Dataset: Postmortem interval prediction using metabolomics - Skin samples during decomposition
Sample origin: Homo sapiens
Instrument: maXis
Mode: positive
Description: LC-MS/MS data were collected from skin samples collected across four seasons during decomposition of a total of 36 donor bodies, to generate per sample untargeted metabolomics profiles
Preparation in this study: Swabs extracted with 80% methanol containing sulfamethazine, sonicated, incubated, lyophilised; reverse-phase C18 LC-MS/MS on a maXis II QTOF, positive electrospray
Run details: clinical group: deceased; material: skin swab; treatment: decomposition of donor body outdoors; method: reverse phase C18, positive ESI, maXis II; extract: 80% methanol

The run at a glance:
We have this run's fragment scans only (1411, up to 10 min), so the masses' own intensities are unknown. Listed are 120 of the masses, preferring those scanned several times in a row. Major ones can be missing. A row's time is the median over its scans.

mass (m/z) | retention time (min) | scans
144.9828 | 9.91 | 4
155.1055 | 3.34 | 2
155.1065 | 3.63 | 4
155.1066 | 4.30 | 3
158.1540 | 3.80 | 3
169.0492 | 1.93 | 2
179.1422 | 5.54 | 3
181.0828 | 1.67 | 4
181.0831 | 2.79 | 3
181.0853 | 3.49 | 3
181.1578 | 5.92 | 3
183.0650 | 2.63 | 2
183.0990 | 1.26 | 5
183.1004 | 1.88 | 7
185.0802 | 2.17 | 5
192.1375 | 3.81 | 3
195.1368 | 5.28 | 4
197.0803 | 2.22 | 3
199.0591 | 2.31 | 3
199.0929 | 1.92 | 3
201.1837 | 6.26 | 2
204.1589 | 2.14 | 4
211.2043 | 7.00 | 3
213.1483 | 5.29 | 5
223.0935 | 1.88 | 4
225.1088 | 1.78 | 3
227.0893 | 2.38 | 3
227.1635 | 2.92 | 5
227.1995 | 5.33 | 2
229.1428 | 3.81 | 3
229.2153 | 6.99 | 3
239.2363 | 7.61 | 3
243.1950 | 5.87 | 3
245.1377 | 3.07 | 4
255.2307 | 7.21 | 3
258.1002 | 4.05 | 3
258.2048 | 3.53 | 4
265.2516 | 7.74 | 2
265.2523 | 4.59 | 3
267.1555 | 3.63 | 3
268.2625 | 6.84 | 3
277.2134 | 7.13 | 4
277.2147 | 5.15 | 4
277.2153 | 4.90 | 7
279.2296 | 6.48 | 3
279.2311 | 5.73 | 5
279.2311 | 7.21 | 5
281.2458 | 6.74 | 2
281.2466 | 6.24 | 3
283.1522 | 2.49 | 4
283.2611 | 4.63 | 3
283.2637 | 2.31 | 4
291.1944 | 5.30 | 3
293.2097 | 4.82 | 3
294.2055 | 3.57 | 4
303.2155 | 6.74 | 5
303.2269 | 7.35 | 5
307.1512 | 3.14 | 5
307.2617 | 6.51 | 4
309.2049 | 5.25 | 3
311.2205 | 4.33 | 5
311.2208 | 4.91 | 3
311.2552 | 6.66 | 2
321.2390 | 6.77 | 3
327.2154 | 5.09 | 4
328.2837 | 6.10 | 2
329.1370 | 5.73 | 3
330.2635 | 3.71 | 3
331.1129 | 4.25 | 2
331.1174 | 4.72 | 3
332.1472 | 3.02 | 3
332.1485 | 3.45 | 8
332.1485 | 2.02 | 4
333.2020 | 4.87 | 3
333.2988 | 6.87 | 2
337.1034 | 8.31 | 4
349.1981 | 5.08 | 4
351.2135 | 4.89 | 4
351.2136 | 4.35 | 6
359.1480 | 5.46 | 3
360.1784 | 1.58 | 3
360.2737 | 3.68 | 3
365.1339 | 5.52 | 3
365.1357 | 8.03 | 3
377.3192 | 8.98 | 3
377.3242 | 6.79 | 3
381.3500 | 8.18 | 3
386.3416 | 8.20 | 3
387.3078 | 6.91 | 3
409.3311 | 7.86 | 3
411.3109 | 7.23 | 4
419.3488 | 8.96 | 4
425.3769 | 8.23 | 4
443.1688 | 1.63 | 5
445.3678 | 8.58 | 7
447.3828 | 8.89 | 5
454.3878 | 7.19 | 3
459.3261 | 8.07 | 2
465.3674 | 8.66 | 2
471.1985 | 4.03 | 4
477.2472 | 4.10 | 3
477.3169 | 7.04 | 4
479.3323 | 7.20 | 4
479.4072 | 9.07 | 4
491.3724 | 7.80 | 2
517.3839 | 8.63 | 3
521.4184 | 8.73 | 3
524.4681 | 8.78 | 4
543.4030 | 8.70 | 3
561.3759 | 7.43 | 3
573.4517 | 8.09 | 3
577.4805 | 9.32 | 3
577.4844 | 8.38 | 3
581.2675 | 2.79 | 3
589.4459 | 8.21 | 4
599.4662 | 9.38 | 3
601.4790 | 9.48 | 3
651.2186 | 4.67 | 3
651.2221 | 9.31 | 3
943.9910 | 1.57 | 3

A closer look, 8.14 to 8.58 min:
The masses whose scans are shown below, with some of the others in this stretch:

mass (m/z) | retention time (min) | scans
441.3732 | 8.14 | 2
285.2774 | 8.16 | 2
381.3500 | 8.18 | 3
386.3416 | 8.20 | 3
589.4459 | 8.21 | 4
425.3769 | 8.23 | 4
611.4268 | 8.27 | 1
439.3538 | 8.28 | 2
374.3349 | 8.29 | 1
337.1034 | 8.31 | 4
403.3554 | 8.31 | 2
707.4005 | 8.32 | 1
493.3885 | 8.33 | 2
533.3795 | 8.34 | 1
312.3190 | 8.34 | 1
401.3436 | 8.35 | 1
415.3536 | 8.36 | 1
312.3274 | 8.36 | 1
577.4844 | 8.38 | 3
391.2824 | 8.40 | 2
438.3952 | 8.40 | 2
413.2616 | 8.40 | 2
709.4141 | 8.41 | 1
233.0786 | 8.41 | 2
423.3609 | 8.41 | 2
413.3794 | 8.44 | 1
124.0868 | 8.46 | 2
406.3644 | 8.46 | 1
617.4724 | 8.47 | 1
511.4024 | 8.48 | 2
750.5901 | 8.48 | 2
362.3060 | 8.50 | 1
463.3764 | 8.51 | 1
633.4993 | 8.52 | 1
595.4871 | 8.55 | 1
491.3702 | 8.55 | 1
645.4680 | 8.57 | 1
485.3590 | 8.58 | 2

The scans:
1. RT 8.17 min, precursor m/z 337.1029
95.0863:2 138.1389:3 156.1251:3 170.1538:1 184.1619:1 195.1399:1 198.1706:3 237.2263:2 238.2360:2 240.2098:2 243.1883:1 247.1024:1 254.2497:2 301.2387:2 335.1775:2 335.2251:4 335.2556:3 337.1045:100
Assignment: Ion formula probably C18H18NaO5+. Another ion of the same compound would help confirm this.

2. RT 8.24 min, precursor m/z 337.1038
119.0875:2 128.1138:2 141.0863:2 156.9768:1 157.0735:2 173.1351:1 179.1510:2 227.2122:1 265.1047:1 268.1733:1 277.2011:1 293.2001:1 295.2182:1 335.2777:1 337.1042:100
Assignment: Composition C18H18NaO5+; not identified further. Another ion of the same compound would help confirm this.

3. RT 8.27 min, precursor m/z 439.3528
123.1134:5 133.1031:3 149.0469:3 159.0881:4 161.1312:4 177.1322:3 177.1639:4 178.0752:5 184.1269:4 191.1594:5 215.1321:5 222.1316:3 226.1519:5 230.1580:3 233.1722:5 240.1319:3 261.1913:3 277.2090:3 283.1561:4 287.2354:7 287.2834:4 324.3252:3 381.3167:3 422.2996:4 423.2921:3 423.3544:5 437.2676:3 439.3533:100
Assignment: Ion formula probably C30H47O2+. A better scan would help confirm this.

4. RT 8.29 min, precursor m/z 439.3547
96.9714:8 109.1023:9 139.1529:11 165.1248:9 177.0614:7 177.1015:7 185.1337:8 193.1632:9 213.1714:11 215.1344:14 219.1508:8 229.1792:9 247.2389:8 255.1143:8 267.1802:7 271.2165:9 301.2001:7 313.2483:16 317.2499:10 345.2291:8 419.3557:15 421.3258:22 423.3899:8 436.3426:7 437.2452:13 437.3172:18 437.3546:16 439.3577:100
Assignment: Ion formula probably C30H47O2+. A better scan would help confirm this.

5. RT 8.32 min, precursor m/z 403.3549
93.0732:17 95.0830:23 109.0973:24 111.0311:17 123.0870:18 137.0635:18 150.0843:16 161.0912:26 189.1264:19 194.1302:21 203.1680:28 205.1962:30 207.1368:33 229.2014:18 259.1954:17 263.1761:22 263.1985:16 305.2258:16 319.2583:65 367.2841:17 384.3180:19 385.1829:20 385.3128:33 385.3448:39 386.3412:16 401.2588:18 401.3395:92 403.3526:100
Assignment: Ion formula probably C27H47O2+. Some main peaks are unassigned, so the spectrum may be mixed.

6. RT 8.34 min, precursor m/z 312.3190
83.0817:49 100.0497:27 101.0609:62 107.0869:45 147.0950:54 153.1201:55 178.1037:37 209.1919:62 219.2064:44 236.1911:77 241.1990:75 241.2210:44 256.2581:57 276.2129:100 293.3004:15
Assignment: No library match. No formula scored well. Precursor loses C4H8 to 256.2581. Low-mass fragments fit 107.0869 C8H11+.

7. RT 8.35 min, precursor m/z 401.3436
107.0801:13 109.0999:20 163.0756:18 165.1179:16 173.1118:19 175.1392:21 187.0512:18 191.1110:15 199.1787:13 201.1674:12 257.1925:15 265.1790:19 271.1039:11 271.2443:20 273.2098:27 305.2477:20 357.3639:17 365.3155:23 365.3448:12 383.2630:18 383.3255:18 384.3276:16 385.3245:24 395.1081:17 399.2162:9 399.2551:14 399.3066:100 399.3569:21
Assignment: Ion formula probably C27H45O2+. A better scan would help confirm this. Some main peaks are unassigned, so the spectrum may be mixed.

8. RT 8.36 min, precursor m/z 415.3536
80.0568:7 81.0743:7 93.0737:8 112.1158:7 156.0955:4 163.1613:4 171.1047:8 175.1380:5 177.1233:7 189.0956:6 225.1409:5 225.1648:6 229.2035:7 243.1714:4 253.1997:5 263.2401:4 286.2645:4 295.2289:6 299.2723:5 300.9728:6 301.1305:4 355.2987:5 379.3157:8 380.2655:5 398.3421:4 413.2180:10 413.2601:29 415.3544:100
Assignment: Ion formula probably C28H47O2+. A better scan would help confirm this.

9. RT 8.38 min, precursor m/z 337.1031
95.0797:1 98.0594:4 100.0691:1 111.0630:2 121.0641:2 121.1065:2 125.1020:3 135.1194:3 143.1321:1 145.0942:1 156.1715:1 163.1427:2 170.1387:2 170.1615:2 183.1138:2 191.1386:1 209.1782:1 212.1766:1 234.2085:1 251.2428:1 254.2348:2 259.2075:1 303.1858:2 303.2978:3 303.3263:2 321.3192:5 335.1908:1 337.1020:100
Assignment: Ion formula probably C18H18NaO5+. Another ion of the same compound would help confirm this.

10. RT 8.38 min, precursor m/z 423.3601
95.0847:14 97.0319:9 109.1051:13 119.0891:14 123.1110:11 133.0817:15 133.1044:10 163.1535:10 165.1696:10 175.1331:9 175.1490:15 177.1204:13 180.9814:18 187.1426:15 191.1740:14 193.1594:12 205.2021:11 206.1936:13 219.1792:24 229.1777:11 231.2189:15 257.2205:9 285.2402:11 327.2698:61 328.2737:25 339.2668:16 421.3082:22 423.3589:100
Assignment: Ion formula probably C30H47O+. A better scan would help confirm this.

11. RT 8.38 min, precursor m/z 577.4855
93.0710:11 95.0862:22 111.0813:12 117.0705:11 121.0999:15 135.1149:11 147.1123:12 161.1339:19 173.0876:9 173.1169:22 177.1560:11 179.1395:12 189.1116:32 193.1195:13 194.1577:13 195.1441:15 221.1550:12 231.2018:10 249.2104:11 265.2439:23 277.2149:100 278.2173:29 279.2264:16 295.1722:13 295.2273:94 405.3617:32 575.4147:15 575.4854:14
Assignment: Composition C36H65O5+; not identified further. A better scan would help confirm this. (p = 0.96).
Peaks: 93.0710: C7H9+; 95.0862: C7H11+; 111.0813: C7H11O+; 117.0705: C9H9+; 121.0999: C9H13+; 161.1339: C12H17+; 173.1169: C9H17O3+; 189.1116: C9H17O4+; 221.1550: C14H21O2+; 277.2149: C18H29O2+; 295.2273: C18H31O3+; 405.3617: C23H49O5+

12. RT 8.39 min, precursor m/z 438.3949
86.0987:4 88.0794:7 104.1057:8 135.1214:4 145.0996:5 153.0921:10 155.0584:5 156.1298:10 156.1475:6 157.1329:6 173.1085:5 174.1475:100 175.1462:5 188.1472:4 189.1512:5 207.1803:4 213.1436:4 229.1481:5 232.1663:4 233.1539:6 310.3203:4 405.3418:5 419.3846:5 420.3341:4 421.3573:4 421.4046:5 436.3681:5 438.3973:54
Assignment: Ion formula probably C27H52NO3+. (p = 0.66).
Peaks: 104.1057: C5H14NO+; 145.0996: C11H13+; 153.0921: C9H13O2+; 174.1475: C9H20NO2+; 233.1539: C15H21O2+; 438.3973: precursor

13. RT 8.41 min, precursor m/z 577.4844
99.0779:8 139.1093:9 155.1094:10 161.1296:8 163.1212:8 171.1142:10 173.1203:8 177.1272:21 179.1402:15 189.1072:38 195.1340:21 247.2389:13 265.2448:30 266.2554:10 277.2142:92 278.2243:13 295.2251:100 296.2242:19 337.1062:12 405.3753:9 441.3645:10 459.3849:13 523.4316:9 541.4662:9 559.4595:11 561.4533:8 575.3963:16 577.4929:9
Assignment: Ion formula probably C36H65O5+. A better scan would help confirm this. (p = 0.80).
Peaks: 177.1272: C12H17O+; 277.2142: C18H29O2+; 295.2251: C18H31O3+; 405.3753: C27H49O2+; 459.3849: C30H51O3+; 523.4316: C32H59O5+ (loss of C4H6); 541.4662: C36H61O3+ (loss of 2 H2O); 561.4533: C35H61O5+ (loss of CH4)

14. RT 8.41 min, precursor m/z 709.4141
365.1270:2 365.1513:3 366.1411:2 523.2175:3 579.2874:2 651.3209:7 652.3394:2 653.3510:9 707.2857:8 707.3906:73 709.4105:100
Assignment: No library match. No formula scored well. Precursor loses C4H8 to 653.3510.

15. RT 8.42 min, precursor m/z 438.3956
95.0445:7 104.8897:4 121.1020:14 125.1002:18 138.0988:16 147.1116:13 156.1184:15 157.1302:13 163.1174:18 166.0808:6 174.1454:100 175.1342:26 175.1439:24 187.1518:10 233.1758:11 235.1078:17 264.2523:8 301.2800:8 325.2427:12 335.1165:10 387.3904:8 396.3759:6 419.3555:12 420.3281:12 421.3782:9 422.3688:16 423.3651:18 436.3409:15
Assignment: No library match. No formula scored well. Low-mass fragments fit 147.1116 C6H15N2O2+, 121.1020 C9H13+.

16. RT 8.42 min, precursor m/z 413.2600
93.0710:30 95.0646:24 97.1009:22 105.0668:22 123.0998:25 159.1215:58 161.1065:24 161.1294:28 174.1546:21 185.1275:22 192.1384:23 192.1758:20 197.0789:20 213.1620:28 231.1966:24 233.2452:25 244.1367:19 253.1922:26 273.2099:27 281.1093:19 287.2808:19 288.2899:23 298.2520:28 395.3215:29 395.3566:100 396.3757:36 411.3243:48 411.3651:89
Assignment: Ion formula probably C24H38NaO4+. A better scan would help confirm this.

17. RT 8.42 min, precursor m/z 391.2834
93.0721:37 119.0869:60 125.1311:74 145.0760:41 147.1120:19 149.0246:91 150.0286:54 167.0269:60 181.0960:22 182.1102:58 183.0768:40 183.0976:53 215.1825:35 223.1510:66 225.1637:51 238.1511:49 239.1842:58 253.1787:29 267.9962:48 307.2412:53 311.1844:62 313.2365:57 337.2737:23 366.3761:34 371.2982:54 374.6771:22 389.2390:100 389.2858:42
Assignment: Composition C24H39O4+; not identified further. A better scan would help confirm this. Some main peaks are unassigned, so the spectrum may be mixed.

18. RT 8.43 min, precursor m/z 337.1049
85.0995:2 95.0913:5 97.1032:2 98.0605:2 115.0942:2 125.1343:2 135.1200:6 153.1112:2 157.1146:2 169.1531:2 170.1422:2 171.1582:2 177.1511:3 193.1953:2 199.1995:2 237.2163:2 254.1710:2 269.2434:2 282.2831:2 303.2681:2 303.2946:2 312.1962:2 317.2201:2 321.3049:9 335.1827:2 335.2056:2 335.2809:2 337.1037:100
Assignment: Ion formula probably C18H18NaO5+. Another ion of the same compound would help confirm this.

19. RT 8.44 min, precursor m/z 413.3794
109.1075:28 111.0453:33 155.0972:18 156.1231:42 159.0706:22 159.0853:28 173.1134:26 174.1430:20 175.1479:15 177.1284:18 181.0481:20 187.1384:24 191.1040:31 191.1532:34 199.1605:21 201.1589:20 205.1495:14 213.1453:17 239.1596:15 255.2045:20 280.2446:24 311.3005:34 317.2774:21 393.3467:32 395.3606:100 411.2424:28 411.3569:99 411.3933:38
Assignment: Ion formula probably C29H49O+. A better scan would help confirm this. Some main peaks are unassigned, so the spectrum may be mixed.

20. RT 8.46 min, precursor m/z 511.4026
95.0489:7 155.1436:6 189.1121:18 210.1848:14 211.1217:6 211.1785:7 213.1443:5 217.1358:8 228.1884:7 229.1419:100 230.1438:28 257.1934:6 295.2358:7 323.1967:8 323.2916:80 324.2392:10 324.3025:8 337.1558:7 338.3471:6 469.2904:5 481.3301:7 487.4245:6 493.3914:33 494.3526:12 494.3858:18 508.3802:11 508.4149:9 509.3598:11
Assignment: Likely formula C30H54O6 ([M+H]+, ion C30H55O6+). A better scan would help confirm this. (p = 0.84).
Structure candidates for C30H54O6 [M+H]+, most likely first: CCCCCCCCC=CCCCCCCCC(=O)OCC(C)OC(=O)CCCCCCCC(=O)O (in silico) 4%; CCCCCCCCC=CCCCCCCCC(=O)OCCCOC(=O)CCCCCCCC(=O)O (in silico) 4%; CCCCCCCCC=CCCCCCCCC(=O)OC(C)COC(=O)CCCCCCCC(=O)O (in silico) 3%; none of these 89%
Peaks: 95.0489: C6H7O+; 155.1436: C10H19O+; 189.1121: C9H17O4+; 229.1419: C12H21O4+; 323.2916: C21H39O2+; 493.3914: C30H53O5+ (loss of H2O)

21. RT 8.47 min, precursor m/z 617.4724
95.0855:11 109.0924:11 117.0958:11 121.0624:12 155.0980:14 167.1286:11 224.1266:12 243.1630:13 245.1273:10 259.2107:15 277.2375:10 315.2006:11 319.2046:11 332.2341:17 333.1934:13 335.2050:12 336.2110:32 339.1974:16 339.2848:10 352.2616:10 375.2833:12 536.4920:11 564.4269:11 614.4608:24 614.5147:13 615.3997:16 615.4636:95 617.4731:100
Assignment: Ion formula probably C38H65O6+. A better scan would help confirm this.

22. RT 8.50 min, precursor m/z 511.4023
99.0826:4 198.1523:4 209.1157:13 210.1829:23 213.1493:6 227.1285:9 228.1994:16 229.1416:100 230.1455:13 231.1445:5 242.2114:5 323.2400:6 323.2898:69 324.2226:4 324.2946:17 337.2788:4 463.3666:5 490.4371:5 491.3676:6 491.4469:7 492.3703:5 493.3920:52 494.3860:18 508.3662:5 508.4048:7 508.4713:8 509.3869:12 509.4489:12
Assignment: Ion formula probably C30H55O6+. A better scan would help confirm this.

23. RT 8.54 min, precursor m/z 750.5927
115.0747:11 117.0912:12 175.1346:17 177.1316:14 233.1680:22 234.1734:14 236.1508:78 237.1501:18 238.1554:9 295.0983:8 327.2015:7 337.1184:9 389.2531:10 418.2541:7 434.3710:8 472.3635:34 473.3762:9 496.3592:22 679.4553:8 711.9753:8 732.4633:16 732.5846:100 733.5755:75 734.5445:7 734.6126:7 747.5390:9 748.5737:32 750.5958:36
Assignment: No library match. No formula scored well. Precursor loses H2O to 732.5846.

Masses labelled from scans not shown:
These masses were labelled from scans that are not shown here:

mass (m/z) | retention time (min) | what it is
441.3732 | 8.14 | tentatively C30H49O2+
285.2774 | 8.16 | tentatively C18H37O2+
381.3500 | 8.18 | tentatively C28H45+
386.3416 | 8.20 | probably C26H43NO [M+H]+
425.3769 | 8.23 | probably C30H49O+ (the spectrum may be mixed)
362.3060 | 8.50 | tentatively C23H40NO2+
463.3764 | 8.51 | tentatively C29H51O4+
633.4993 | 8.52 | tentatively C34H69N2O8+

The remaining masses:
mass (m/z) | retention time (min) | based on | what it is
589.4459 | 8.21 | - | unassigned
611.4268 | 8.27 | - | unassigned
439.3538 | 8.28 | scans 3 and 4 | tentatively C30H47O2+
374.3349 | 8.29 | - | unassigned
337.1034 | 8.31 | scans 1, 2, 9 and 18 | tentatively C18H18NaO5+
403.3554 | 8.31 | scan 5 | tentatively C27H47O2+ (the spectrum may be mixed)
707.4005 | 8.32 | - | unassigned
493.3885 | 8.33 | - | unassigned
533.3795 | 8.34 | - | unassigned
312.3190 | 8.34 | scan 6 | unassigned
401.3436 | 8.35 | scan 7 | tentatively C27H45O2+ (the spectrum may be mixed)
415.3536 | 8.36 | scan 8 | tentatively C28H47O2+
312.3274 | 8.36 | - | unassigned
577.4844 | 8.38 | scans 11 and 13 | probably C36H65O5+
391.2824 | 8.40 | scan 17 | probably C24H39O4+ (the spectrum may be mixed)
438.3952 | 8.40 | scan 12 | tentatively C27H52NO3+
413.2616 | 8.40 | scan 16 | tentatively C24H38NaO4+
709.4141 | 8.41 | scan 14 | unassigned
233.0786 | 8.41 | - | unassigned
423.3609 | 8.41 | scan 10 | tentatively C30H47O+
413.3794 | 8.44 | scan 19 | tentatively C29H49O+ (the spectrum may be mixed)
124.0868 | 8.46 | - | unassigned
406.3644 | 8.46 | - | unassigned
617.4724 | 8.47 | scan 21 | tentatively C38H65O6+
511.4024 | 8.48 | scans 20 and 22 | probably C30H54O6 [M+H]+
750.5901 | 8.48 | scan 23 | unassigned
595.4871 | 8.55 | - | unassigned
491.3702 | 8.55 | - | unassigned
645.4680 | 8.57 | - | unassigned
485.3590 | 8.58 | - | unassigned